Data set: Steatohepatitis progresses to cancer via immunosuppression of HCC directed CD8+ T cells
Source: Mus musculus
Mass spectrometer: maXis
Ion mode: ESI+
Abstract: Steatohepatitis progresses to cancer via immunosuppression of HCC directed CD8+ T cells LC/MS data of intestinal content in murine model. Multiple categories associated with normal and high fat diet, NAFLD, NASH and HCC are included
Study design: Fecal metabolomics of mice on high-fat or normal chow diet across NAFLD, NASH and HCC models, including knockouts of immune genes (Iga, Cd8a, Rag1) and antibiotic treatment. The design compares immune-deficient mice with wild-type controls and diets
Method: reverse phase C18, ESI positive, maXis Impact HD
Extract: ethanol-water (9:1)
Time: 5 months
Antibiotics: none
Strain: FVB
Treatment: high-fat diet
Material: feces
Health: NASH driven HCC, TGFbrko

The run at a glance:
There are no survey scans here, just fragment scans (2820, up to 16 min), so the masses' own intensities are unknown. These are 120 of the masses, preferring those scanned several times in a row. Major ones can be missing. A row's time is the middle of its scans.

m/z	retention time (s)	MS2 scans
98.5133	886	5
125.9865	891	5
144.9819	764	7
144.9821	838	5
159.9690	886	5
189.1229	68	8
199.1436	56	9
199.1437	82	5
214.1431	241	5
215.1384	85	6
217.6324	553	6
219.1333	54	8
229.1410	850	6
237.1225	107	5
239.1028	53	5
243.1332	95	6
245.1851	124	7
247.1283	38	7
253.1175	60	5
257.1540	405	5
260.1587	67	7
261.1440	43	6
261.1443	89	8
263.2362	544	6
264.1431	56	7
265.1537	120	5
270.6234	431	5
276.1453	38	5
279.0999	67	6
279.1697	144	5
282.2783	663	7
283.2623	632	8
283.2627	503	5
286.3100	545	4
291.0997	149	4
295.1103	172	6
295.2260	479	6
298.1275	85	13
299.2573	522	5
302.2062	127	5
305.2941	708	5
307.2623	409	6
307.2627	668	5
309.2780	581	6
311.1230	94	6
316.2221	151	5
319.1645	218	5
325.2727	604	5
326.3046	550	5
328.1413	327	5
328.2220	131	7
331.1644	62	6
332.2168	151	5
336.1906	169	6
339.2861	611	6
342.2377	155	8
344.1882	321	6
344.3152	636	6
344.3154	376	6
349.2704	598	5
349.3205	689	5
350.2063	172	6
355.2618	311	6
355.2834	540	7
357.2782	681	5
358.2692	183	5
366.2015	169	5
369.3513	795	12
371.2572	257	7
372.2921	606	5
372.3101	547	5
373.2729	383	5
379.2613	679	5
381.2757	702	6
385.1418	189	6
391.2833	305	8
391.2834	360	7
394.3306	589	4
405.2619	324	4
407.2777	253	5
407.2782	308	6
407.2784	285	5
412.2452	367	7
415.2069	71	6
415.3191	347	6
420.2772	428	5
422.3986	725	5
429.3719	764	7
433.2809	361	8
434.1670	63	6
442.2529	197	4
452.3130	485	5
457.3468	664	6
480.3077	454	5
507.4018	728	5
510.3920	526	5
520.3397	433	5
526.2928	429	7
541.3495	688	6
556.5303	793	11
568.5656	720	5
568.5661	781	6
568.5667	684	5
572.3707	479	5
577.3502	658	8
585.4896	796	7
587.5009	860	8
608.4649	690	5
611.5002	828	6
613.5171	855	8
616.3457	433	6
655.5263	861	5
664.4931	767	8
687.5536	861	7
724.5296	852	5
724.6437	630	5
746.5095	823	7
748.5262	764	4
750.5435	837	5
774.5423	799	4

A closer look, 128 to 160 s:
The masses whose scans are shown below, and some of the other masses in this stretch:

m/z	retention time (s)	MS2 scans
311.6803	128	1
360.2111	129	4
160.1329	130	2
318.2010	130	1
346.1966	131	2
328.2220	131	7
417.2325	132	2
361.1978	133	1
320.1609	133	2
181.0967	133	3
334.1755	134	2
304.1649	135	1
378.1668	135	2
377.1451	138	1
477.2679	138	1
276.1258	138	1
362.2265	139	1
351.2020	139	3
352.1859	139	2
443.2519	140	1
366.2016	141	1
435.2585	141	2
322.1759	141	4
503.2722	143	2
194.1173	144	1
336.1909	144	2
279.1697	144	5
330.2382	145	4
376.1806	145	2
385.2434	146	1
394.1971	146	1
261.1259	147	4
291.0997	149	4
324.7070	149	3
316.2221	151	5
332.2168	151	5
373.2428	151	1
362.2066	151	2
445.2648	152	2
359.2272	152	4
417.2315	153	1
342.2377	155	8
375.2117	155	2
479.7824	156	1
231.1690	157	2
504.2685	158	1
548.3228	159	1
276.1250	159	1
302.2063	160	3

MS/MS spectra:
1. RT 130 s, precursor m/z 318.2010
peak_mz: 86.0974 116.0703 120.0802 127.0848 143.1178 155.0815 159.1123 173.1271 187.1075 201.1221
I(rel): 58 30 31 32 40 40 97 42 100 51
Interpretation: Ion C14H28N3O5+, likely [M+H]+ of C14H27N3O5; structure open. A better scan would help confirm this.
Peaks: 86.0974: C5H12N+; 116.0703: C5H10NO2+; 120.0802: C8H10N+; 143.1178: C7H15N2O+; 155.0815: C7H11N2O2+; 159.1123: C7H15N2O2+; 187.1075: C8H15N2O3+

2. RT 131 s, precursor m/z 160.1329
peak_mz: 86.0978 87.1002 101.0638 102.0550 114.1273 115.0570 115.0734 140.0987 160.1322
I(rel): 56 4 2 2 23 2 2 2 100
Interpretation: Ion formula C8H18NO2+; adduct and structure open. A better scan would help confirm this.

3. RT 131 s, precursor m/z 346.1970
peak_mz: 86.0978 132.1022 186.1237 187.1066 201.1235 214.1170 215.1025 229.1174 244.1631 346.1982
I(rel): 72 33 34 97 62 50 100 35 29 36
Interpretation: Ion C15H28N3O6+, likely [M+H]+ of C15H27N3O6; structure open.
Peaks: 132.1022: C6H14NO2+; 186.1237: C8H16N3O2+; 201.1235: C9H17N2O3+; 215.1025: C9H15N2O4+; 346.1982: C15H28N3O6+ precursor

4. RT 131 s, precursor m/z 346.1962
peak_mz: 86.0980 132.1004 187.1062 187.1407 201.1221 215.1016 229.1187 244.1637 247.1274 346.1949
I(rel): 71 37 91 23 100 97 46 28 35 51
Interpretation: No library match. No confident formula.

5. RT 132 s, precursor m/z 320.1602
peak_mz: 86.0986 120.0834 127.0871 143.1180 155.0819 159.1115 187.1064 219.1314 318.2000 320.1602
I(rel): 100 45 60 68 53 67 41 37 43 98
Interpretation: Ion formula C16H22N3O4+; adduct and structure open. A better scan would help confirm this.

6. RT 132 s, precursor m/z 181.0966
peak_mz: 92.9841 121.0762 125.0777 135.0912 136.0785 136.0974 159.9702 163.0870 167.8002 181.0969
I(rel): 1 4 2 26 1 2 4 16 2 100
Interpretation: Ion formula probably C9H13N2O2+. A better scan would help confirm this.
Peaks: 121.0762: C7H9N2+ (C2H4O2 lost); 135.0912: C8H11N2+ (CH2O2 lost); 163.0870: C9H11N2O+ (H2O lost); 181.0969: C9H13N2O2+ precursor

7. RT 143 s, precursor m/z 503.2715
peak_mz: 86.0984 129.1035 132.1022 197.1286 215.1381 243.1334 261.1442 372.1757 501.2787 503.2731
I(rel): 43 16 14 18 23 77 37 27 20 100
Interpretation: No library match. No confident formula. Fragments with one fitting formula: 132.1022 C6H14NO2+.

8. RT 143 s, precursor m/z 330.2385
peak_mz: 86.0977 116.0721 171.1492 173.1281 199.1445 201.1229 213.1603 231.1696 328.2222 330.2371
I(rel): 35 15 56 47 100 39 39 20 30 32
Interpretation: Ion C16H32N3O4+, likely [M+H]+ of C16H31N3O4; structure open.
Peaks: 171.1492: C9H19N2O+; 173.1281: C8H17N2O2+; 199.1445: C10H19N2O2+; 201.1229: C9H17N2O3+; 213.1603: C11H21N2O2+; 231.1696: C11H23N2O3+ (C5H9NO lost); 330.2371: C16H32N3O4+ precursor

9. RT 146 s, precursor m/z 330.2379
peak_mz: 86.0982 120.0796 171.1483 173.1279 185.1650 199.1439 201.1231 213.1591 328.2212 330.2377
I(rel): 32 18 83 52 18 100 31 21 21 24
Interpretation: Ion C16H32N3O4+, likely [M+H]+ of C16H31N3O4; structure open. A better scan would help confirm this.
Chance of each structure for C16H31N3O4 [M+H]+: Ile-Val-Val, CCC(C)C(N)C(=O)NC(C(=O)NC(C(=O)O)C(C)C)C(C)C, p=7%; Leu-Val-Val, CC(C)CC(N)C(=O)NC(C(=O)NC(C(=O)O)C(C)C)C(C)C, p=5%; not listed, p=88%
Peaks: 173.1279: C8H17N2O2+; 185.1650: C10H21N2O+; 199.1439: C10H19N2O2+; 201.1231: C9H17N2O3+; 213.1591: C11H21N2O2+; 330.2377: C16H32N3O4+ precursor

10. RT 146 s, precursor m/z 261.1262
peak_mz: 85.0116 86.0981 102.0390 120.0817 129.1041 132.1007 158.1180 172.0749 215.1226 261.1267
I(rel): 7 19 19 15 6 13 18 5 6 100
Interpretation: Ion formula probably C11H21N2O3S+.

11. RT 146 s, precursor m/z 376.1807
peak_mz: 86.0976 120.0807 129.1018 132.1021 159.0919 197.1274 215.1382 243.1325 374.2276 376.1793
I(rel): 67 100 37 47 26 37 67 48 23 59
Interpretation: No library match. No confident formula. Fragments with one fitting formula: 159.0919 C10H11N2+, 120.0807 C8H10N+. Commonly read as 159.0919 (tryptophan immonium), 120.0807 (phenylalanine immonium), though other structures fit.

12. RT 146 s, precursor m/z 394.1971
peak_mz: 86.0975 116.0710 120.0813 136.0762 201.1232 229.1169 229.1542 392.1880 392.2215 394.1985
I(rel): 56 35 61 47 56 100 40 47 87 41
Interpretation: Ion formula probably C19H28N3O6+.
Chance of each structure for C19H27N3O6 [M+H]+: Glu-Val-Phe, CC(C)C(NC(=O)C(N)CCC(=O)O)C(=O)NC(Cc1ccccc1)C(=O)O, p=10%; Asp-Leu-Phe, CC(C)CC(NC(=O)C(N)CC(=O)O)C(=O)NC(Cc1ccccc1)C(=O)O, p=7%; Asp-Ile-Phe, CCC(C)C(NC(=O)C(N)CC(=O)O)C(=O)NC(Cc1ccccc1)C(=O)O, p=6%; not listed, p=77%
Peaks: 86.0975: C5H12N+; 116.0710: C5H10NO2+; 120.0813: C8H10N+; 136.0762: C8H10NO+; 201.1232: C9H17N2O3+; 229.1542: C11H21N2O3+; 394.1985: C19H28N3O6+ precursor

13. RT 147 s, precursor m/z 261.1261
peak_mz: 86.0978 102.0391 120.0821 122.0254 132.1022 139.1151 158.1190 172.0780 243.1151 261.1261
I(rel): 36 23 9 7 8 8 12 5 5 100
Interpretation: Ion formula probably C11H21N2O3S+.

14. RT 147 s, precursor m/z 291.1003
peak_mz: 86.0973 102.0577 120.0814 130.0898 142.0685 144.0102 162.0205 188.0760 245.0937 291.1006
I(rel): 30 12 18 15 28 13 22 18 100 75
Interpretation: Ion formula C11H19N2O5S+; adduct and structure open. A better scan would help confirm this.

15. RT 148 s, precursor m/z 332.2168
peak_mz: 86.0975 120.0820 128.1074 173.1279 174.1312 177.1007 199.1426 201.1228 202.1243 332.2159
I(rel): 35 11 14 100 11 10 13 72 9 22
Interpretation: Ion C15H30N3O5+, likely [M+H]+ of C15H29N3O5; structure open. Class: Carboxylic acids and derivatives.
Chance of each structure for C15H29N3O5 [M+H]+: Ser-Leu-Leu, CC(C)CC(NC(=O)C(CC(C)C)NC(=O)C(N)CO)C(=O)O, p=23%; Ser-Leu-Ile, CCC(C)C(NC(=O)C(CC(C)C)NC(=O)C(N)CO)C(=O)O, p=9%; Ser-Ile-Leu, CCC(C)C(NC(=O)C(N)CO)C(=O)NC(CC(C)C)C(=O)O, p=7%; Ser-Ile-Ile, CCC(C)C(NC(=O)C(NC(=O)C(N)CO)C(C)CC)C(=O)O, p=5%; not listed, p=56%
Peaks: 86.0975: C5H12N+; 128.1074: C7H14NO+; 173.1279: C8H17N2O2+; 201.1228: C9H17N2O3+; 332.2159: C15H30N3O5+ precursor

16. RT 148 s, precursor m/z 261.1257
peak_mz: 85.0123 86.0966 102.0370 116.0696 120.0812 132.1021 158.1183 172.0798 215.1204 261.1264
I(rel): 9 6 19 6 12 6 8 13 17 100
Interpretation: Ion C11H21N2O3S+, likely [M+H]+ of C11H20N2O3S; structure open.

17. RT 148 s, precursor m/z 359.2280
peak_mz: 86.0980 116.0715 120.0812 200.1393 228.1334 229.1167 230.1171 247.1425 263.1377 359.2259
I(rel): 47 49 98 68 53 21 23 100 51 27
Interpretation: Ion formula probably C16H31N4O5+.
Peaks: 116.0715: C5H10NO2+; 120.0812: C8H10N+; 200.1393: C9H18N3O2+; 230.1171: C14H16NO2+; 359.2259: C16H31N4O5+ precursor

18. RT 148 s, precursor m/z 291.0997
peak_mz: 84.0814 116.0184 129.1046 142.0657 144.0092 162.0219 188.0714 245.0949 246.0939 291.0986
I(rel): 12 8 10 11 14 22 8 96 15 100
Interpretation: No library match. Ranked ion formulas (unconfirmed): C11H19N2O5S+ 0.54. If right, neutral C11H18N2O5S, [M+H]+. If C11H19N2O5S+: assigned product ions: 245.0949 C10H17N2O3S+, 188.0714 C11H10NO2+, 162.0219 C5H8NO3S+, 142.0657 C10H8N+, 84.0814 C5H10N+. Losses from the precursor: CH2O2 to 245.0949.

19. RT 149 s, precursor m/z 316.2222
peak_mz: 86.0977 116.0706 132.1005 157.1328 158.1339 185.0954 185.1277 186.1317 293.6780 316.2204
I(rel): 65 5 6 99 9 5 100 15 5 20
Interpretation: Ion formula probably C15H30N3O4+. A better scan would help confirm this.

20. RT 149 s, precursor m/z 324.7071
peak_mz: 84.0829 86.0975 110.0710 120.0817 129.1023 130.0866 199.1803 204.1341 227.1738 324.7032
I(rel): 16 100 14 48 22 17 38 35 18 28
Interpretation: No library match. No confident formula. Fragments with one fitting formula: 120.0817 C8H10N+, 110.0710 C5H8N3+. Commonly read as 120.0817 (phenylalanine immonium), though other structures fit.

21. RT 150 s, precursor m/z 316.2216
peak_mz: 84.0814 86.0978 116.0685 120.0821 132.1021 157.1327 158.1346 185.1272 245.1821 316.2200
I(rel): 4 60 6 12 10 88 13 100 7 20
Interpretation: Ion formula probably C15H30N3O4+. A better scan would help confirm this.

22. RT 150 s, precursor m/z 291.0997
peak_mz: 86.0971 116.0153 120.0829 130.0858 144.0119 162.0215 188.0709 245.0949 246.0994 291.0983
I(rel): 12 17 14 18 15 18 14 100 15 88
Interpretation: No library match. Ranked ion formulas (unconfirmed): C11H19N2O5S+ 0.59. If right, neutral C11H18N2O5S, [M+H]+. If C11H19N2O5S+: fragments: 245.0949 C10H17N2O3S+, 188.0709 C11H10NO2+, 162.0215 C5H8NO3S+, 144.0119 C5H6NO2S+, 130.0858 C6H12NO2+, 86.0971 C5H12N+. Losses from the precursor: CH2O2 to 245.0949.

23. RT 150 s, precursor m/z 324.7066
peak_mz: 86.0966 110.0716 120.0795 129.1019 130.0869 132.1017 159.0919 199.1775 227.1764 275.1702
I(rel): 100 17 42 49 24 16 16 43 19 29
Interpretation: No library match. No confident formula. Fragments with one fitting formula: 86.0966 C5H12N+. Commonly read as 86.0966 (leucine or isoleucine immonium), though other structures fit.

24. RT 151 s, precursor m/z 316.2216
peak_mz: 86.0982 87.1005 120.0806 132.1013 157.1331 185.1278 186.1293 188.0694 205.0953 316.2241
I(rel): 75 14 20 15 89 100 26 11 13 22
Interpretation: Ion formula probably C15H30N3O4+. A better scan would help confirm this.

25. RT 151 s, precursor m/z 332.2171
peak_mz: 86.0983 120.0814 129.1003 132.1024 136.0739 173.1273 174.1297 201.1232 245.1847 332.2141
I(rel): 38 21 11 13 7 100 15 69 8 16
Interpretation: Ion formula C15H30N3O5+; adduct and structure open. A better scan would help confirm this.

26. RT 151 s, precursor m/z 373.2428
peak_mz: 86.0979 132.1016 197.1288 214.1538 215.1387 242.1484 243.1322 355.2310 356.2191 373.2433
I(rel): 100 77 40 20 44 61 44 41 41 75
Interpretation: Ion formula C17H33N4O5+; adduct and structure open. A better scan would help confirm this.

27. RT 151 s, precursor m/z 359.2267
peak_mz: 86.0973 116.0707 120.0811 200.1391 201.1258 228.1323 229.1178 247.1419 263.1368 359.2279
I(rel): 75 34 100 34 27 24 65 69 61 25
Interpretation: [M+H]+ of C16H30N4O5; a weak lead is Asn-Leu-Ile, CCC(C)C(NC(=O)C(CC(C)C)NC(=O)C(N)CC(N)=O)C(=O)O or something close to it. Class: Polypeptides.
Peaks: 86.0973: C5H12N+; 116.0707: C5H10NO2+; 120.0811: C8H10N+; 200.1391: C9H18N3O2+; 229.1178: C10H17N2O4+; 263.1368: C9H19N4O5+ (C7H12 lost); 359.2279: C16H31N4O5+ precursor

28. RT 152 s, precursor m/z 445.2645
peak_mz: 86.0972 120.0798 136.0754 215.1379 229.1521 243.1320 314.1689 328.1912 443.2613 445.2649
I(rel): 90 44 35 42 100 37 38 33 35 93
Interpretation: Ion formula probably C20H37N4O7+. A better scan would help confirm this.

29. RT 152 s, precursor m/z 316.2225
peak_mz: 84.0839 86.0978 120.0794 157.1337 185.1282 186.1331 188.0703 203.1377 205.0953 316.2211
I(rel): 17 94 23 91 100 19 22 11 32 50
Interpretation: Ion formula probably C15H30N3O4+. A better scan would help confirm this.

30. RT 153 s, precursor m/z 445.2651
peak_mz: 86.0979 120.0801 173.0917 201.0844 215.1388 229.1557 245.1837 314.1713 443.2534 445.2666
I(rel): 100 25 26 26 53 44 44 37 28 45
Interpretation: Ion formula probably C20H37N4O7+. A better scan would help confirm this.

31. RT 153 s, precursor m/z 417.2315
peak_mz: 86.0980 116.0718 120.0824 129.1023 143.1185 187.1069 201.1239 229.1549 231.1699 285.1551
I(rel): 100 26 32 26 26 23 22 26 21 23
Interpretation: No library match. No confident formula. Fragments with one fitting formula: 143.1185 C7H15N2O+.

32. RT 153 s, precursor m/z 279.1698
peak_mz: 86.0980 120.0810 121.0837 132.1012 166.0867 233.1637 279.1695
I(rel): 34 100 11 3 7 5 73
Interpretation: [M+H]+ of C15H22N2O3; a weak lead is H-Ile-Phe, CCC(C)C(N)C(=O)NC(Cc1ccccc1)C(=O)O or something close to it. Class: Carboxylic acids and derivatives. A better scan would help confirm this.
Chance of each structure for C15H22N2O3 [M+H]+: H-Ile-Phe, CCC(C)C(N)C(=O)NC(Cc1ccccc1)C(=O)O, p=26%; H-Leu-Phe-OH, CC(C)CC(N)C(=O)NC(Cc1ccccc1)C(=O)O, p=16%; not listed, p=58%
Peaks: 120.0810: C8H10N+; 166.0867: C9H12NO2+; 279.1695: C15H23N2O3+ precursor

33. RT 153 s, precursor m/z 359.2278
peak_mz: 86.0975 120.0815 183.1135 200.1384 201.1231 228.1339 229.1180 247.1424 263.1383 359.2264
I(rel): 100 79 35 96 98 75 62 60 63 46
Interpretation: Ion C16H31N4O5+, likely [M+H]+ of C16H30N4O5; structure open.
Chance of each structure for C16H30N4O5 [M+H]+: Asn-Ile-Ile, CCC(C)C(NC(=O)C(NC(=O)C(N)CC(N)=O)C(C)CC)C(=O)O, p=14%; Ile-Asn-Ile, CCC(C)C(N)C(=O)NC(CC(N)=O)C(=O)NC(C(=O)O)C(C)CC, p=13%; Leu-Asn-Ile, CCC(C)C(NC(=O)C(CC(N)=O)NC(=O)C(N)CC(C)C)C(=O)O, p=12%; Ile-Asn-Leu, CCC(C)C(N)C(=O)NC(CC(N)=O)C(=O)NC(CC(C)C)C(=O)O, p=7%; Leu-Asn-Leu, CC(C)CC(N)C(=O)NC(CC(N)=O)C(=O)NC(CC(C)C)C(=O)O, p=6%; not listed, p=48%
Peaks: 86.0975: C5H12N+; 120.0815: C8H10N+; 183.1135: C9H15N2O2+; 201.1231: C9H17N2O3+; 228.1339: C10H18N3O3+; 229.1180: C10H17N2O4+; 263.1383: C14H19N2O3+; 359.2264: C16H31N4O5+ precursor

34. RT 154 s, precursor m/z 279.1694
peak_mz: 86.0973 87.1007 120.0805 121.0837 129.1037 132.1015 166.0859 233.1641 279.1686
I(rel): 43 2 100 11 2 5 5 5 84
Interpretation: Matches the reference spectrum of Phenylalanylisoleucine. Formula C15H22N2O3, ion [M+H]+, structure CCC(C)C(NC(=O)C(N)Cc1ccccc1)C(=O)O. Alternative with the same formula: H-Phe-Leu-OH (CC(C)CC(NC(=O)C(N)Cc1ccccc1)C(=O)O). (Organic acids and derivatives / Carboxylic acids and derivatives).
Peaks: 86.0973: C5H12N+; 120.0805: C8H10N+; 132.1015: C6H14NO2+; 233.1641: C14H21N2O+ (CH2O2 lost); 279.1686: C15H23N2O3+ precursor

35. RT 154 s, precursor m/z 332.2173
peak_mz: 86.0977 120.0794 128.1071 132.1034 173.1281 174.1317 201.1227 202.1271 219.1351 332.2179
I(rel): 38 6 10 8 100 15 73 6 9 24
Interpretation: Ion C15H30N3O5+, likely [M+H]+ of C15H29N3O5; structure open. Class: Carboxylic acids and derivatives.
Chance of each structure for C15H29N3O5 [M+H]+: Ser-Leu-Leu, CC(C)CC(NC(=O)C(CC(C)C)NC(=O)C(N)CO)C(=O)O, p=23%; Ser-Leu-Ile, CCC(C)C(NC(=O)C(CC(C)C)NC(=O)C(N)CO)C(=O)O, p=9%; Ser-Ile-Leu, CCC(C)C(NC(=O)C(N)CO)C(=O)NC(CC(C)C)C(=O)O, p=7%; Ser-Ile-Ile, CCC(C)C(NC(=O)C(NC(=O)C(N)CO)C(C)CC)C(=O)O, p=5%; not listed, p=56%
Peaks: 128.1071: C7H14NO+; 173.1281: C8H17N2O2+; 201.1227: C9H17N2O3+; 219.1351: C9H19N2O4+; 332.2179: C15H30N3O5+ precursor

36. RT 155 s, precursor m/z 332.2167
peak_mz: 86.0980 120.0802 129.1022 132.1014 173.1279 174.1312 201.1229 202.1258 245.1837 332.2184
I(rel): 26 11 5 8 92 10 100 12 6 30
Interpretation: Ion C15H30N3O5+, likely [M+H]+ of C15H29N3O5; structure open. Class: Carboxylic acids and derivatives.
Chance of each structure for C15H29N3O5 [M+H]+: Ser-Leu-Leu, CC(C)CC(NC(=O)C(CC(C)C)NC(=O)C(N)CO)C(=O)O, p=23%; Ser-Leu-Ile, CCC(C)C(NC(=O)C(CC(C)C)NC(=O)C(N)CO)C(=O)O, p=9%; Ser-Ile-Leu, CCC(C)C(NC(=O)C(N)CO)C(=O)NC(CC(C)C)C(=O)O, p=7%; Ser-Ile-Ile, CCC(C)C(NC(=O)C(NC(=O)C(N)CO)C(C)CC)C(=O)O, p=5%; not listed, p=56%
Peaks: 120.0802: C8H10N+; 129.1022: C6H13N2O+; 132.1014: C6H14NO2+; 173.1279: C8H17N2O2+; 201.1229: C9H17N2O3+; 332.2184: C15H30N3O5+ precursor

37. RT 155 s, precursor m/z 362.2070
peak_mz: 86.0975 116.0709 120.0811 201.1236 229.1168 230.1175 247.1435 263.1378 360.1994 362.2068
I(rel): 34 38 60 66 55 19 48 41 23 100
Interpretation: Ion C19H28N3O4+, likely [M+H]+ of C19H27N3O4; structure open. Class: Carboxylic acids and derivatives.
Peaks: 86.0975: C5H12N+; 116.0709: C5H10NO2+; 120.0811: C8H10N+; 201.1236: C9H17N2O3+; 247.1435: C14H19N2O2+; 362.2068: C19H28N3O4+ precursor

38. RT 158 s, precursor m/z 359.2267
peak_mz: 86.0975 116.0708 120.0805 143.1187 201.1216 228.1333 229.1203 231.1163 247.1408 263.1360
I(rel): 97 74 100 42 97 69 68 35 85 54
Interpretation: Ion C16H31N4O5+, likely [M+H]+ of C16H30N4O5; structure open. Class: Polypeptides.
Peaks: 86.0975: C5H12N+; 116.0708: C5H10NO2+; 120.0805: C8H10N+; 143.1187: C7H15N2O+; 229.1203: C13H15N3O+•; 247.1408: C9H19N4O4+; 263.1360: C9H19N4O5+ (C7H12 lost)

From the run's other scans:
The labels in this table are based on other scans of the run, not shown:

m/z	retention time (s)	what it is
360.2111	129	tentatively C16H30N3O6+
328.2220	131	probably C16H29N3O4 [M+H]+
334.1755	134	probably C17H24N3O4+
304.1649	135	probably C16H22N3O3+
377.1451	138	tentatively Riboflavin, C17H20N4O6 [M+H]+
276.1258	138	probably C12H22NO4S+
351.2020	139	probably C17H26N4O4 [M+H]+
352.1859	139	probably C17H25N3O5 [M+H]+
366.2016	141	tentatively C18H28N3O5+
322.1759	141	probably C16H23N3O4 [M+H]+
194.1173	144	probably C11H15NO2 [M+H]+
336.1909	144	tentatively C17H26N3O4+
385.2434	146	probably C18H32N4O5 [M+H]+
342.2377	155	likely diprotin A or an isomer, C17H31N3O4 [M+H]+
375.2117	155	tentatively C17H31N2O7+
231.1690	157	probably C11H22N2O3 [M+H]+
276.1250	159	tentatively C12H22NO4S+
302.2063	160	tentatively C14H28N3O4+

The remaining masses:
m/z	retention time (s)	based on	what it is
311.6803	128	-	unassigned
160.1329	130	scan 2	probably C8H18NO2+
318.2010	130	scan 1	probably C14H27N3O5 [M+H]+
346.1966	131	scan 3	probably C15H27N3O6 [M+H]+
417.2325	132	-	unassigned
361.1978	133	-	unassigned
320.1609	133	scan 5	probably C16H22N3O4+
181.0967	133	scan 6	tentatively C9H13N2O2+
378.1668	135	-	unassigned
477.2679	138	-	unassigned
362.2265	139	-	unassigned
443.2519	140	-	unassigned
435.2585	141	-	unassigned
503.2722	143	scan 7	unassigned
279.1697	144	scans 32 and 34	putatively Phenylalanylisoleucine or an isomer, C15H22N2O3 [M+H]+
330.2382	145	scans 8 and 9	probably C16H31N3O4 [M+H]+
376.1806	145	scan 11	unassigned
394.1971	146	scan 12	tentatively C19H28N3O6+
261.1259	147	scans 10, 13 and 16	probably C11H20N2O3S [M+H]+
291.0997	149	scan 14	probably C11H19N2O5S+
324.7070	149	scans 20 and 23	unassigned
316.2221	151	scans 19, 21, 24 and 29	tentatively C15H30N3O4+
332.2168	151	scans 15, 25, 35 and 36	probably C15H29N3O5 [M+H]+
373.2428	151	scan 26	probably C17H33N4O5+
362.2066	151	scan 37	probably C19H27N3O4 [M+H]+
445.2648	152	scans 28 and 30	tentatively C20H37N4O7+
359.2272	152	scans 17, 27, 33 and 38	tentatively Asn-Leu-Ile or an isomer, C16H30N4O5 [M+H]+
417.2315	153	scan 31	unassigned
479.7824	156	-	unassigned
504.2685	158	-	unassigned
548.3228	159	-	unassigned